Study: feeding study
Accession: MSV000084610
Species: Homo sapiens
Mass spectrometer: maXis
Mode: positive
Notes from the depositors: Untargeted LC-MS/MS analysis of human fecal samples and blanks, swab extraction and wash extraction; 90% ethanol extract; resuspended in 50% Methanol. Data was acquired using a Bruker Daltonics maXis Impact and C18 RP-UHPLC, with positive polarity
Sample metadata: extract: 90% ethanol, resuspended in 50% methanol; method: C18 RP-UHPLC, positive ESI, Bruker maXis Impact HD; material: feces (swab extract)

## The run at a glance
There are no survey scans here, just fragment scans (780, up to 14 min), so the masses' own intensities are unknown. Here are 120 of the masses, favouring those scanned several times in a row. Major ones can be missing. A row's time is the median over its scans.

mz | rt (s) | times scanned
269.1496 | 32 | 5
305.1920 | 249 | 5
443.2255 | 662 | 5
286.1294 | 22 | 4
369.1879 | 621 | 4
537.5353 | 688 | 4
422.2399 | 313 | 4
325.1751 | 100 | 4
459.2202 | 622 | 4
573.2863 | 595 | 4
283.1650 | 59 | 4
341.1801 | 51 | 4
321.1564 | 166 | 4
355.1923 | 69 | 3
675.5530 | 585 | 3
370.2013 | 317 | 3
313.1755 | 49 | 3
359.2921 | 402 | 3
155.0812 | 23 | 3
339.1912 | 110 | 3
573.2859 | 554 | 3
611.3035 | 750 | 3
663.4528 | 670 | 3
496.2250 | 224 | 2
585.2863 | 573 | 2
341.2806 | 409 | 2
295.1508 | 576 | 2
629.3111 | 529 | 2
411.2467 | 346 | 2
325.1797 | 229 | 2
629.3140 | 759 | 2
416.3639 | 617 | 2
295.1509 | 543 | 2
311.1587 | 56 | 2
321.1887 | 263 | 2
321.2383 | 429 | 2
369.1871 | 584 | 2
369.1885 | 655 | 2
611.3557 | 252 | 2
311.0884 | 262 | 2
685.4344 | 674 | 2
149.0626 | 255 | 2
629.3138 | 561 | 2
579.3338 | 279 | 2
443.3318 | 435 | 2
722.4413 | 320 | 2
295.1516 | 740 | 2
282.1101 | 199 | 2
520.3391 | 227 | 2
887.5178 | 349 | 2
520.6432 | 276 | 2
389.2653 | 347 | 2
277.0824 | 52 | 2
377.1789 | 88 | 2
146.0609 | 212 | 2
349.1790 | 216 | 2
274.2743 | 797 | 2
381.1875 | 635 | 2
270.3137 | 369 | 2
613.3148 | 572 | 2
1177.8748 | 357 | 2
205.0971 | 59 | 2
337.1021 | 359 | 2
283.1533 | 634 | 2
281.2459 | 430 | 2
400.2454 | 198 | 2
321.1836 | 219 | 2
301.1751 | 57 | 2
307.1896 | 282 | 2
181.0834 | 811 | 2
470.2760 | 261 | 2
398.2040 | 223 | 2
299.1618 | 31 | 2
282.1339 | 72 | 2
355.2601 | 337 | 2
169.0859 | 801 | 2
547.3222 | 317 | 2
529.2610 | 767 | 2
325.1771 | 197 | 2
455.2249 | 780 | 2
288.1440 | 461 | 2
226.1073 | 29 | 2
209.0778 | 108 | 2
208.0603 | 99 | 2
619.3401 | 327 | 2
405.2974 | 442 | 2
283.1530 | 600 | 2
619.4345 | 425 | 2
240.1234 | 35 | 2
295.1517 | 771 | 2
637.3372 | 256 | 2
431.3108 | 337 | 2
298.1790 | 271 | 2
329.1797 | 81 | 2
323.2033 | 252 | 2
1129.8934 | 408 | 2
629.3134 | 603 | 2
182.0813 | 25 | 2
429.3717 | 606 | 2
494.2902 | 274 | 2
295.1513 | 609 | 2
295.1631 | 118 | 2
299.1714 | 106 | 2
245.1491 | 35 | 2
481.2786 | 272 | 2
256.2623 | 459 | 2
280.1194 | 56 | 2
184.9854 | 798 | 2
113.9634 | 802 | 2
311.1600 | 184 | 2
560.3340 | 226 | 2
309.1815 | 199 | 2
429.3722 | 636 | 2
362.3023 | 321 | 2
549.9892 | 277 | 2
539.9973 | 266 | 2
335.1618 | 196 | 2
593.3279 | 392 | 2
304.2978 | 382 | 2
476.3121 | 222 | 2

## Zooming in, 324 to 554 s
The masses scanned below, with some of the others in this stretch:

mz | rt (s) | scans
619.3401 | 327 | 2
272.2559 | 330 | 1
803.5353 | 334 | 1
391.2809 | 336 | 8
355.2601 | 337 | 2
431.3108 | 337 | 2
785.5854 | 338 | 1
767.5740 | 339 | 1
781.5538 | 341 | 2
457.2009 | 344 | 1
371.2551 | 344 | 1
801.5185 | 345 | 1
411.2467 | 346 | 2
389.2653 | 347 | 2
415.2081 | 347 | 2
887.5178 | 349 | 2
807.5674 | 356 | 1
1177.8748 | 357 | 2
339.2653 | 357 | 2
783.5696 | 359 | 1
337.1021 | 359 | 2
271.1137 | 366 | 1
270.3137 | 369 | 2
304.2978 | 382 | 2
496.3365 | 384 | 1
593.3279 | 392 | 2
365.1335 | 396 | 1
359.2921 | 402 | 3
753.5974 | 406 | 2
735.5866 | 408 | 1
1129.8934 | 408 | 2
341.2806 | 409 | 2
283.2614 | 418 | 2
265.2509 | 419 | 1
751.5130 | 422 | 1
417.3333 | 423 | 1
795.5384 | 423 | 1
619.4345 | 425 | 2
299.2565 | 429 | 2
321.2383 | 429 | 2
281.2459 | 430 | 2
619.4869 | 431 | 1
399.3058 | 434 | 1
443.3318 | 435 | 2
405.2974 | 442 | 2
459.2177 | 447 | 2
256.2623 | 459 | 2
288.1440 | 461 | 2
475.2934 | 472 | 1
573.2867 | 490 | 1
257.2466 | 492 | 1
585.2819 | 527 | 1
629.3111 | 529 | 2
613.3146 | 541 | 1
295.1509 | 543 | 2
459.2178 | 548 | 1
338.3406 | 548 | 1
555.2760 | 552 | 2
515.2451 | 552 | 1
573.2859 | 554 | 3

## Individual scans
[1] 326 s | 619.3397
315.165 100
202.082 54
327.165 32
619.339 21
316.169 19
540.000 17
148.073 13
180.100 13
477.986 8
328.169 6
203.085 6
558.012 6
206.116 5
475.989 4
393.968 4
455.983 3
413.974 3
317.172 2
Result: Likely Stercobilinogen, CCC1C(=O)NC(Cc2[nH]c(Cc3[nH]c(CC4NC(=O)C(C)C4CC)c(C)c3CCC(=O)O)c(CCC(=O)O)c2C)C1C (C33H48N4O6, [M+Na]+).
Peaks:
- m/z 619.339 C33H48N4NaO6+ (precursor)
- m/z 206.116 C12H16NO2+
- m/z 180.100 C10H14NO2+
- m/z 148.073 C7H11NNaO+
Chance of each structure for C33H48N4O6 [M+Na]+:
- Stercobilinogen, CCC1C(=O)NC(Cc2[nH]c(Cc3[nH]c(CC4NC(=O)C(C)C4CC)c(C)c3CCC(=O)O)c(CCC(=O)O)c2C)C1C, p=0.71
- something else, p=0.29

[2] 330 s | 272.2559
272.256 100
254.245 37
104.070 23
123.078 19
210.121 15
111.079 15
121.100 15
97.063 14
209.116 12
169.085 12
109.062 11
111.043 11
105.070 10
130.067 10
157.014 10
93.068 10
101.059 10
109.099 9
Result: Tentative composition C16H34NO2+.
Peaks:
- m/z 272.256 C16H34NO2+ (precursor)
- m/z 254.245 C16H32NO+ (loss of H2O)
- m/z 121.100 C9H13+
- m/z 111.079 C7H11O+
- m/z 109.099 C8H13+
- m/z 105.070 C8H9+
- m/z 104.070 C4H10NO2+ (loss of C12H24)
- m/z 101.059 C5H9O2+ (loss of C11H25N)
- m/z 97.063 C6H9O+
- m/z 93.068 C7H9+

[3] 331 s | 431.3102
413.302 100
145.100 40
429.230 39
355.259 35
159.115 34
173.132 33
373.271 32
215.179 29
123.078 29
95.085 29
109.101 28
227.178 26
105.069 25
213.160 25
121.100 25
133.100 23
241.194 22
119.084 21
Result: Composition C27H43O4+; not identified further.
Peaks:
- m/z 413.302 C27H41O3+ (loss of H2O)
- m/z 373.271 C24H37O3+ (loss of C3H6O)
- m/z 355.259 C24H35O2+ (loss of C3H8O2)
- m/z 241.194 C18H25+ (loss of C9H18O4)
- m/z 227.178 C17H23+
- m/z 215.179 C16H23+
- m/z 173.132 C13H17+
- m/z 159.115 C12H15+
- m/z 145.100 C11H13+
- m/z 133.100 C10H13+
- m/z 121.100 C9H13+
- m/z 119.084 C9H11+
- m/z 109.101 C8H13+
- m/z 105.069 C8H9+
- m/z 95.085 C7H11+
Chance of each structure:
- CC(CCCC(C)(O)C(=O)O)C1CCC2C3C(O)CC4CC(O)CCC4(C)C3CC(O)C12C as [M+H-2H2O]+, p=0.12
- CC(=CCCC(C)C1CCC2C3C(O)CC4CC(O)CCC4(C)C3CC(O)C12C)C(=O)O as [M+H-H2O]+, p=0.04
- CC(CCC(O)C(C)C(=O)O)C1CCC2C3C(O)CC4CC(O)CCC4(C)C3CC(O)C12C as [M+H-2H2O]+, p=0.03
- something else, p=0.81

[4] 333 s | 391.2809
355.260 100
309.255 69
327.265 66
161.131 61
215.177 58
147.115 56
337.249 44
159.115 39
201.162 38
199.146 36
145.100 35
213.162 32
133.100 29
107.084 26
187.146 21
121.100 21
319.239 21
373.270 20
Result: Putatively 12-Ketolithocholic acid (C24H38O4, [M+H]+): CC(CCC(=O)O)C1CCC2C3CCC4CC(O)CCC4(C)C3CC(=O)C12C Stereochemistry is not determined.
Peaks:
- m/z 373.270 C24H37O3+ (loss of H2O)
- m/z 355.260 C24H35O2+ (loss of 2 H2O)
- m/z 337.249 C24H33O+ (loss of 3 H2O)
- m/z 327.265 C23H35O+ (loss of CH2O2 + H2O)
- m/z 319.239 C24H31+
- m/z 309.255 C23H33+
- m/z 215.177 C16H23+ (loss of C8H16O4)
- m/z 213.162 C16H21+ (loss of C8H18O4)
- m/z 201.162 C15H21+ (loss of C9H18O4)
- m/z 199.146 C15H19+ (loss of C9H20O4)
- m/z 187.146 C14H19+
- m/z 161.131 C12H17+
- m/z 159.115 C12H15+
- m/z 147.115 C11H15+
- m/z 145.100 C11H13+
- m/z 133.100 C10H13+
- m/z 121.100 C9H13+
- m/z 107.084 C8H11+

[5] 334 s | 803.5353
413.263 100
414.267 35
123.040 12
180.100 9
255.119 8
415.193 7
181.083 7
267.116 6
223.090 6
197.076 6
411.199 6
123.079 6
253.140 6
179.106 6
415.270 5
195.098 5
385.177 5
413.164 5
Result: Appears at about the same time as scan 4, and the two masses fit one molecule, C24H38O4, as [M+H]+ there and [2M+Na]+ here. So this ion is probably C48H76NaO8+.
Peaks:
- m/z 197.076 C8H14NaO4+
- m/z 179.106 C11H15O2+

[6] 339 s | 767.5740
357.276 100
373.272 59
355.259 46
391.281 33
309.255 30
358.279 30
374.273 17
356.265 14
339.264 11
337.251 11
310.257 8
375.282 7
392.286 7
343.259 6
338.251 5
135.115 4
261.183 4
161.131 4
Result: Tentatively CC(CCC(=O)OC1CCC2(C)C(C1)CC(O)C1C2CCC2(C)C(C(C)CCC(=O)O)CCC12)C1CCC2C3C(O)CC4CC(O)CCC4(C)C3CCC12C or a related isomer (C48H78O7, [M+H]+).
Peaks:
- m/z 391.281 C24H39O4+
- m/z 373.272 C24H37O3+
- m/z 357.276 C24H37O2+
- m/z 355.259 C24H35O2+
- m/z 343.259 C23H35O2+
- m/z 339.264 C24H35O+
- m/z 337.251 C24H33O+
- m/z 309.255 C23H33+
- m/z 261.183 C17H25O2+
- m/z 135.115 C10H15+
Chance of each structure for C48H78O7 [M+H]+:
- CC(CCC(=O)OC1CCC2(C)C(CCC3C2CC(O)C2(C)C(C(C)CCC(=O)O)CCC32)C1)C1CCC2C3CCC4CC(O)CCC4(C)C3CC(O)C12C, p=0.10
- CC(CCC(=O)OC1CCC2(C)C(C1)CC(O)C1C2CCC2(C)C(C(C)CCC(=O)O)CCC12)C1CCC2C3C(O)CC4CC(O)CCC4(C)C3CCC12C, p=0.10
- CC(CCC(=O)O)C1CCC2C3C(O)CC4CC(OC(=O)CCC(C)C5CCC6C7CCC8CC(O)CCC8(C)C7CC(O)C56C)CCC4(C)C3CCC12C, p=0.04
- CC(CCC(=O)OC1CCC2(C)C(CCC3C2CC(O)C2(C)C(C(C)CCC(=O)O)CCC32)C1)C1CCC2C3C(O)CC4CC(O)CCC4(C)C3CCC12C, p=0.03
- something else, p=0.73

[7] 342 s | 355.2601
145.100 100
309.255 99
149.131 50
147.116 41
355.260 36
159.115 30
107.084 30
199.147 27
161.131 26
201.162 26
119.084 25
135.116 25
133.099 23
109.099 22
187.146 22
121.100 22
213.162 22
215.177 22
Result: Elutes with scan 4, and the two masses fit one molecule, C24H38O4, as [M+H]+ there and [M+H-2H2O]+ here. So this ion is probably C24H35O2+.
Peaks:
- m/z 355.260 C24H35O2+ (precursor)
- m/z 309.255 C23H33+ (loss of CH2O2)
- m/z 215.177 C16H23+ (loss of C8H12O2)
- m/z 213.162 C16H21+ (loss of C8H14O2)
- m/z 201.162 C15H21+ (loss of C9H14O2)
- m/z 199.147 C15H19+ (loss of C9H16O2)
- m/z 187.146 C14H19+ (loss of C10H16O2)
- m/z 161.131 C12H17+ (loss of C12H18O2)
- m/z 159.115 C12H15+ (loss of C12H20O2)
- m/z 149.131 C11H17+
- m/z 147.116 C11H15+
- m/z 145.100 C11H13+
- m/z 135.116 C10H15+
- m/z 133.099 C10H13+
- m/z 121.100 C9H13+
- m/z 119.084 C9H11+
- m/z 109.099 C8H13+
- m/z 107.084 C8H11+

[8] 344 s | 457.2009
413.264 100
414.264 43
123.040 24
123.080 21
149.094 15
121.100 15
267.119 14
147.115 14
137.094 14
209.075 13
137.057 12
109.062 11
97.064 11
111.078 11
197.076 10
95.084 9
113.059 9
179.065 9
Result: Tentative composition C20H34NaO10+. This spectrum alone may not be enough to confirm it.
Peaks:
- m/z 209.075 C9H14NaO4+
- m/z 197.076 C8H14NaO4+
- m/z 179.065 C8H12NaO3+
- m/z 113.059 C6H9O2+
- m/z 109.062 C5H10NaO+
- m/z 97.064 C6H9O+

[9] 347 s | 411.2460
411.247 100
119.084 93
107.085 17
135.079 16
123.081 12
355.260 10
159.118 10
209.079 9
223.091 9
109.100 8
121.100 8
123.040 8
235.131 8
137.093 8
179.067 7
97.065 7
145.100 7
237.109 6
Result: Tentative composition C24H36NaO4+. Another ion of the same compound would help confirm this.
Peaks:
- m/z 411.247 C24H36NaO4+ (precursor)
- m/z 223.091 C10H16NaO4+ (loss of C14H20)
- m/z 145.100 C11H13+
- m/z 135.079 C9H11O+
- m/z 119.084 C9H11+
- m/z 107.085 C8H11+
- m/z 97.065 C6H9O+

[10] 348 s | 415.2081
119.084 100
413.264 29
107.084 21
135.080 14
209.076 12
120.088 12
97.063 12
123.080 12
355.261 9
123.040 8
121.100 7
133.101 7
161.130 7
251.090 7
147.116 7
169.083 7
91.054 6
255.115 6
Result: Ion C22H32NaO6+, likely [M+Na]+ of C22H32O6; structure open.
Peaks:
- m/z 209.076 C9H14NaO4+
- m/z 147.116 C11H15+
- m/z 135.080 C9H11O+
- m/z 133.101 C10H13+
- m/z 121.100 C9H13+
- m/z 119.084 C9H11+
- m/z 91.054 C7H7+

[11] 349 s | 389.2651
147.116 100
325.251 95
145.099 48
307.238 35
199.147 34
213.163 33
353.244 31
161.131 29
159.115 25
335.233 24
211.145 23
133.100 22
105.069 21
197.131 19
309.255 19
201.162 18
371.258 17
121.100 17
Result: Composition C24H37O4+; not identified further. This scan alone may not settle the call.
Peaks:
- m/z 371.258 C24H35O3+ (loss of H2O)
- m/z 353.244 C24H33O2+ (loss of 2 H2O)
- m/z 335.233 C24H31O+ (loss of 3 H2O)
- m/z 325.251 C23H33O+ (loss of CH2O2 + H2O)
- m/z 309.255 C23H33+ (loss of CH4O4)
- m/z 307.238 C23H31+
- m/z 213.163 C16H21+ (loss of C8H16O4)
- m/z 211.145 C16H19+ (loss of C8H18O4)
- m/z 201.162 C15H21+ (loss of C9H16O4)
- m/z 199.147 C15H19+ (loss of C9H18O4)
- m/z 197.131 C15H17+ (loss of C9H20O4)
- m/z 161.131 C12H17+
- m/z 159.115 C12H15+
- m/z 147.116 C11H15+
- m/z 145.099 C11H13+
- m/z 133.100 C10H13+
- m/z 121.100 C9H13+
- m/z 105.069 C8H9+

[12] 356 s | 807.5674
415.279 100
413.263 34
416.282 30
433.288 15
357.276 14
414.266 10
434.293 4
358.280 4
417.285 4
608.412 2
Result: Composition C48H80NaO8+; not identified further.

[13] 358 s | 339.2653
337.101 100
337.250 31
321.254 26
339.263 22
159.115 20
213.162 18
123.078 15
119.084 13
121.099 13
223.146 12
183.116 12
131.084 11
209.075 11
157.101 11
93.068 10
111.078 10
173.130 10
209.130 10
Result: Tentative composition C24H35O+.
Peaks:
- m/z 339.263 C24H35O+ (precursor)
- m/z 321.254 C24H33+ (loss of H2O)
- m/z 223.146 C17H19+ (loss of C7H16O)
- m/z 213.162 C16H21+ (loss of C8H14O)
- m/z 209.130 C16H17+ (loss of C8H18O)
- m/z 183.116 C14H15+ (loss of C10H20O)
- m/z 173.130 C13H17+ (loss of C11H18O)
- m/z 159.115 C12H15+ (loss of C12H20O)
- m/z 157.101 C12H13+ (loss of C12H22O)
- m/z 131.084 C10H11+
- m/z 121.099 C9H13+
- m/z 119.084 C9H11+
- m/z 111.078 C7H11O+
- m/z 93.068 C7H9+

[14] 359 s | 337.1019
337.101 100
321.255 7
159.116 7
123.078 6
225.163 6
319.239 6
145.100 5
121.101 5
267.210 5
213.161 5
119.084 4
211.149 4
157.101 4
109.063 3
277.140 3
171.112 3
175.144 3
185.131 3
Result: Tentative composition C18H18NaO5+. This scan alone may not settle the call.

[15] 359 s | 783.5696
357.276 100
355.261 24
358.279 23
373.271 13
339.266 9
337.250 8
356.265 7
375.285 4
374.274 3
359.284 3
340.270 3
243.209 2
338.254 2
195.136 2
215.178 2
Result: Tentatively CC(CCC(=O)O)C1CCC2C3C(O)CC4CC(OC(=O)CCC(C)C5CCC6C7C(O)CC8CC(O)CCC8(C)C7CC(O)C56C)CCC4(C)C3CCC12C or a related isomer (C48H78O8, [M+H]+).
Peaks:
- m/z 373.271 C24H37O3+
- m/z 357.276 C24H37O2+
- m/z 355.261 C24H35O2+
- m/z 339.266 C24H35O+
- m/z 337.250 C24H33O+
Chance of each structure for C48H78O8 [M+H]+:
- CC(CCC(=O)O)C1CCC2C3C(O)CC4CC(OC(=O)CCC(C)C5CCC6C7C(O)CC8CC(O)CCC8(C)C7CC(O)C56C)CCC4(C)C3CCC12C, p=0.21
- CC(CCC(=O)OC1CCC2(C)C(C1)CC(O)C1C2CC(O)C2(C)C(C(C)CCC(=O)O)CCC12)C1CCC2C3CCC4CC(O)CCC4(C)C3CC(O)C12C, p=0.10
- CC(CCC(=O)OC1CCC2(C)C(C1)CC(O)C1C2CC(O)C2(C)C(C(C)CCC(=O)O)CCC12)C1CCC2C3C(O)CC4CC(O)CCC4(C)C3CCC12C, p=0.07
- something else, p=0.62

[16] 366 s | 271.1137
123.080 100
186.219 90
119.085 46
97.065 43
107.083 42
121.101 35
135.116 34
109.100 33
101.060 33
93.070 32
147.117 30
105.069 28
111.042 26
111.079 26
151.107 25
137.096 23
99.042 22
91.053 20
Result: Tentative composition C11H20NaO6+. This spectrum alone may not be enough to confirm it.
Peaks:
- m/z 151.107 C8H16NaO+ (loss of C3H4O5)
- m/z 137.096 C9H13O+
- m/z 135.116 C10H15+
- m/z 121.101 C9H13+
- m/z 119.085 C9H11+
- m/z 111.079 C7H11O+ (loss of C4H9NaO5)
- m/z 109.100 C8H13+ (loss of C3H7NaO6)
- m/z 105.069 C8H9+
- m/z 101.060 C5H9O2+ (loss of C6H11NaO4)
- m/z 97.065 C6H9O+ (loss of C5H11NaO5)
- m/z 93.070 C7H9+
- m/z 91.053 C7H7+

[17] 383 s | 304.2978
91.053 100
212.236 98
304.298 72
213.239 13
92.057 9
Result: [M]+ of C21H38N: Benzododecinium, CCCCCCCCCCCC[N+](C)(C)Cc1ccccc1, or an isomer much like it. Class: Benzene and substituted derivatives.
Peaks:
- m/z 304.298 C21H38N+ (precursor)
- m/z 212.236 C14H30N+ (loss of C7H8)
- m/z 91.053 C7H7+
Chance of each structure for C21H38N [M]+:
- Benzododecinium, CCCCCCCCCCCC[N+](C)(C)Cc1ccccc1, p=0.48
- something else, p=0.52

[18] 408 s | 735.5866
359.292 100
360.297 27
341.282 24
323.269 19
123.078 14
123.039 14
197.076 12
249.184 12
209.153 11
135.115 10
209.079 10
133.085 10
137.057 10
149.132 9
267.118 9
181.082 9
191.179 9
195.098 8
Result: Tentative composition C48H79O5+.
Peaks:
- m/z 359.292 C24H39O2+
- m/z 341.282 C24H37O+
- m/z 323.269 C24H35+
- m/z 267.118 C14H19O5+
- m/z 249.184 C16H25O2+
- m/z 209.153 C13H21O2+
- m/z 209.079 C11H13O4+
- m/z 195.098 C11H15O3+
- m/z 191.179 C14H23+
- m/z 149.132 C11H17+
- m/z 135.115 C10H15+
Chance of each structure for C48H78O5 [M+H]+:
- CC(CCC(=O)OC1CCC2(C)C(CCC3C2CCC2(C)C(C(C)CCC(=O)O)CCC32)C1)C1CCC2C3CCC4CC(O)CCC4(C)C3CCC12C, p=0.23
- something else, p=0.77

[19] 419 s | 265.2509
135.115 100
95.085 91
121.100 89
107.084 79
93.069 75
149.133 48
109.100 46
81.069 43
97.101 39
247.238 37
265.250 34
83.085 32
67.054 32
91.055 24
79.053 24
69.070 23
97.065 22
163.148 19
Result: Composition C18H33O+; not identified further.
Peaks:
- m/z 265.250 C18H33O+ (precursor)
- m/z 247.238 C18H31+ (loss of H2O)
- m/z 163.148 C12H19+ (loss of C6H14O)
- m/z 149.133 C11H17+ (loss of C7H16O)
- m/z 135.115 C10H15+ (loss of C8H18O)
- m/z 121.100 C9H13+ (loss of C9H20O)
- m/z 109.100 C8H13+ (loss of C10H20O)
- m/z 107.084 C8H11+ (loss of C10H22O)
- m/z 97.101 C7H13+ (loss of C11H20O)
- m/z 97.065 C6H9O+ (loss of C12H24)
- m/z 95.085 C7H11+ (loss of C11H22O)
- m/z 93.069 C7H9+ (loss of C11H24O)
- m/z 91.055 C7H7+
- m/z 83.085 C6H11+ (loss of C12H22O)
- m/z 81.069 C6H9+ (loss of C12H24O)
- m/z 79.053 C6H7+ (loss of C12H26O)
- m/z 69.070 C5H9+ (loss of C13H24O)
- m/z 67.054 C5H7+ (loss of C13H26O)

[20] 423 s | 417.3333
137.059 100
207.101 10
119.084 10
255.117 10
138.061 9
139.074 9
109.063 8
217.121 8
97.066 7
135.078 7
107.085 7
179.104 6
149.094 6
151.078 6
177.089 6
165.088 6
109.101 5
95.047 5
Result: Tentative composition C27H45O3+.
Peaks:
- m/z 217.121 C14H17O2+
- m/z 207.101 C12H15O3+
- m/z 179.104 C11H15O2+
- m/z 177.089 C11H13O2+
- m/z 165.088 C10H13O2+
- m/z 149.094 C10H13O+
- m/z 139.074 C8H11O2+
- m/z 135.078 C9H11O+
- m/z 119.084 C9H11+
- m/z 109.101 C8H13+
- m/z 109.063 C7H9O+
- m/z 107.085 C8H11+
- m/z 95.047 C6H7O+

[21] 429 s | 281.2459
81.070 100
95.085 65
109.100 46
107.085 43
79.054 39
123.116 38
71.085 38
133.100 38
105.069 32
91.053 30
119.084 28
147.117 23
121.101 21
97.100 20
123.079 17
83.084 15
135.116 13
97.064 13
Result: Composition C18H33O2+; not identified further. Class: Fatty Acyls.
Peaks:
- m/z 147.117 C11H15+
- m/z 135.116 C10H15+ (loss of C8H18O2)
- m/z 133.100 C10H13+
- m/z 123.116 C9H15+ (loss of C9H18O2)
- m/z 121.101 C9H13+ (loss of C9H20O2)
- m/z 119.084 C9H11+
- m/z 109.100 C8H13+ (loss of C10H20O2)
- m/z 107.085 C8H11+ (loss of C10H22O2)
- m/z 105.069 C8H9+
- m/z 97.100 C7H13+ (loss of C11H20O2)
- m/z 97.064 C6H9O+ (loss of C12H24O)
- m/z 95.085 C7H11+ (loss of C11H22O2)
- m/z 91.053 C7H7+
- m/z 83.084 C6H11+ (loss of C12H22O2)
- m/z 81.070 C6H9+
- m/z 79.054 C6H7+
- m/z 71.085 C5H11+

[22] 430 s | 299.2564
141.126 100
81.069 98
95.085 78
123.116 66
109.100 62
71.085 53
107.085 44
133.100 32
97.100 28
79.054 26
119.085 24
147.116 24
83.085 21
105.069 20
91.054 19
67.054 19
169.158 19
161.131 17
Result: [M+H]+ of C18H34O3; best candidate, uncertain: 10-Oxooctadecanoic acid, CCCCCCCCC(=O)CCCCCCCCC(=O)O.
Peaks:
- m/z 169.158 C11H21O+ (loss of C7H14O2)
- m/z 161.131 C12H17+
- m/z 147.116 C11H15+
- m/z 141.126 C9H17O+ (loss of C9H18O2)
- m/z 133.100 C10H13+
- m/z 123.116 C9H15+ (loss of C9H20O3)
- m/z 119.085 C9H11+
- m/z 109.100 C8H13+ (loss of C10H22O3)
- m/z 107.085 C8H11+
- m/z 105.069 C8H9+
- m/z 97.100 C7H13+
- m/z 95.085 C7H11+
- m/z 91.054 C7H7+
- m/z 83.085 C6H11+
- m/z 81.069 C6H9+
- m/z 79.054 C6H7+
- m/z 71.085 C5H11+
- m/z 67.054 C5H7+
Chance of each structure for C18H34O3 [M+H]+:
- 10-Oxooctadecanoic acid, CCCCCCCCC(=O)CCCCCCCCC(=O)O, p=0.65
- something else, p=0.35

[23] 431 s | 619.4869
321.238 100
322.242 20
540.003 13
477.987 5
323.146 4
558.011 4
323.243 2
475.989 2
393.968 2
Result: Appears at about the same time as scan 22, and the two masses fit one molecule, C18H34O3, as [M+H]+ there and [2M+Na]+ here. The ion is then C36H68NaO6+.

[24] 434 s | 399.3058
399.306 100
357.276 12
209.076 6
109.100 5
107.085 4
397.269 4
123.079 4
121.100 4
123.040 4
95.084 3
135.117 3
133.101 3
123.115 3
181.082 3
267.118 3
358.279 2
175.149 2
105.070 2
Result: Tentative composition C21H44NaO5+. Another ion of the same compound would help confirm this.
Peaks:
- m/z 399.306 C21H44NaO5+ (precursor)
- m/z 175.149 C13H19+
- m/z 135.117 C10H15+
- m/z 133.101 C10H13+
- m/z 107.085 C8H11+
- m/z 105.070 C8H9+

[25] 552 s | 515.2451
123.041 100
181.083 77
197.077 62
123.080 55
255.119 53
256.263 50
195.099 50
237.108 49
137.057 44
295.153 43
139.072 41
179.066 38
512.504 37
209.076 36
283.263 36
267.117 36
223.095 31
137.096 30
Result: Formula: undetermined. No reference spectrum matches.

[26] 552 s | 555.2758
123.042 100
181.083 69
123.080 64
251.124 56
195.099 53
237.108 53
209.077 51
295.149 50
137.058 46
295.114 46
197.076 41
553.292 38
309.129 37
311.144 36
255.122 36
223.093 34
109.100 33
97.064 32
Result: Ranked ion formulas (unconfirmed): C28H43O11+, score 0.23. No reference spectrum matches.

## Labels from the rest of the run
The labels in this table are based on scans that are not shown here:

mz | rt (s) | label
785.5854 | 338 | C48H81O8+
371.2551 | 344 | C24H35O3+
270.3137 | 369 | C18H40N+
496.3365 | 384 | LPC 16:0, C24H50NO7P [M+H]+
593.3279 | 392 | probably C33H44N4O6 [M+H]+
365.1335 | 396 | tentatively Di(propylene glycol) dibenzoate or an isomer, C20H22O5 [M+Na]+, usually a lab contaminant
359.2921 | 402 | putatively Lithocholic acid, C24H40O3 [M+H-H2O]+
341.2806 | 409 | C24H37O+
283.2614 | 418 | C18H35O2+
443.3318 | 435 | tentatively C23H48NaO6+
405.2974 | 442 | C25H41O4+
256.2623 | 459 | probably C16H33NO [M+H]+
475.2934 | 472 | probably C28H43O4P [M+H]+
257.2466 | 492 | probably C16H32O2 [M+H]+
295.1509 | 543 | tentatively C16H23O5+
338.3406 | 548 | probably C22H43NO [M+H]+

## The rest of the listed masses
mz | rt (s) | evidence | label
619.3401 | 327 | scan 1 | likely Stercobilinogen, C33H48N4O6 [M+Na]+
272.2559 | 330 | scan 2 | tentatively C16H34NO2+
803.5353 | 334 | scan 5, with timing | probably [2M+Na]+ of the molecule that gives 391.2809 (putatively 12-Ketolithocholic acid)
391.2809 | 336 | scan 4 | putatively 12-Ketolithocholic acid, C24H38O4 [M+H]+
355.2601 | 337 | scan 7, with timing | probably [M+H-2H2O]+ of the molecule that gives 391.2809 (putatively 12-Ketolithocholic acid)
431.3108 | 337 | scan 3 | C27H43O4+
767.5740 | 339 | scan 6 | tentatively CC(CCC(=O)OC1CCC2(C)C(C1)CC(O)C1C2CCC2(C)C(C(C)CCC(=O)O)CCC12)C1CCC2C3C(O)CC4CC(O)CCC4(C)C3CCC12C or an isomer, C48H78O7 [M+H]+
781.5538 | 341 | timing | probably [2M+H]+ of the molecule that gives 391.2809 (putatively 12-Ketolithocholic acid)
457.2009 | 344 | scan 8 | tentatively C20H34NaO10+
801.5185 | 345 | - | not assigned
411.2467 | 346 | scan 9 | tentatively C24H36NaO4+
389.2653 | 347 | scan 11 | probably C24H37O4+
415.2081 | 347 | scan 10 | probably C22H32O6 [M+Na]+
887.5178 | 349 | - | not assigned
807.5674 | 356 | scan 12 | C48H80NaO8+
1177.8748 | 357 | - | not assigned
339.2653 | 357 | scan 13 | tentatively C24H35O+
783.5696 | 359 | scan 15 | tentatively CC(CCC(=O)O)C1CCC2C3C(O)CC4CC(OC(=O)CCC(C)C5CCC6C7C(O)CC8CC(O)CCC8(C)C7CC(O)C56C)CCC4(C)C3CCC12C or an isomer, C48H78O8 [M+H]+
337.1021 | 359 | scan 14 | tentatively C18H18NaO5+
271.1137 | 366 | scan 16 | tentatively C11H20NaO6+
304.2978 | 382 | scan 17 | Benzododecinium or an isomer, C21H38N [M]+, usually a lab contaminant
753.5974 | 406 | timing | probably [2M+H]+ of the molecule that gives 359.2921 (putatively Lithocholic acid)
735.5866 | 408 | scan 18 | tentatively C48H79O5+
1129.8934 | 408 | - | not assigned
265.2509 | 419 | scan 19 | C18H33O+
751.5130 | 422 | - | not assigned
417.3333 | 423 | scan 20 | tentatively C27H45O3+
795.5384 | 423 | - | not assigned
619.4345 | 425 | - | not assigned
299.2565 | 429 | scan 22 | tentatively 10-Oxooctadecanoic acid, C18H34O3 [M+H]+
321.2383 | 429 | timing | probably [M+Na]+ of the molecule that gives 299.2565 (tentatively 10-Oxooctadecanoic acid)
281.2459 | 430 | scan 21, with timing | probably [M+H-H2O]+ of the molecule that gives 299.2565 (tentatively 10-Oxooctadecanoic acid)
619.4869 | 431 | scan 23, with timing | probably [2M+Na]+ of the molecule that gives 299.2565 (tentatively 10-Oxooctadecanoic acid)
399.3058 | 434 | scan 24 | tentatively C21H44NaO5+
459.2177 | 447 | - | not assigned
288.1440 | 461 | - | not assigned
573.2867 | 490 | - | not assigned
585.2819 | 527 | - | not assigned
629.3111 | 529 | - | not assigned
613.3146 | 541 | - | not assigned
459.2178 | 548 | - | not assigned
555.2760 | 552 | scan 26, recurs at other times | not assigned (perhaps background, or a peak's tail)
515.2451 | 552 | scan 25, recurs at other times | not assigned (perhaps background, or a peak's tail)
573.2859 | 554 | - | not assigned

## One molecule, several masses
- At 336 s, 4 masses probably come from one molecule, putatively 12-Ketolithocholic acid (C24H38O4): 391.2809 [M+H]+, 355.2601 [M+H-2H2O]+, 781.5538 [2M+H]+ and 803.5353 [2M+Na]+.
- At 402 s, 2 masses probably come from one molecule, putatively Lithocholic acid (C24H40O3): 359.2921 [M+H-H2O]+ and 753.5974 [2M+H]+.
- At 429 s, 4 masses probably come from one molecule, tentatively 10-Oxooctadecanoic acid (C18H34O3): 299.2565 [M+H]+, 321.2383 [M+Na]+, 281.2459 [M+H-H2O]+ and 619.4869 [2M+Na]+.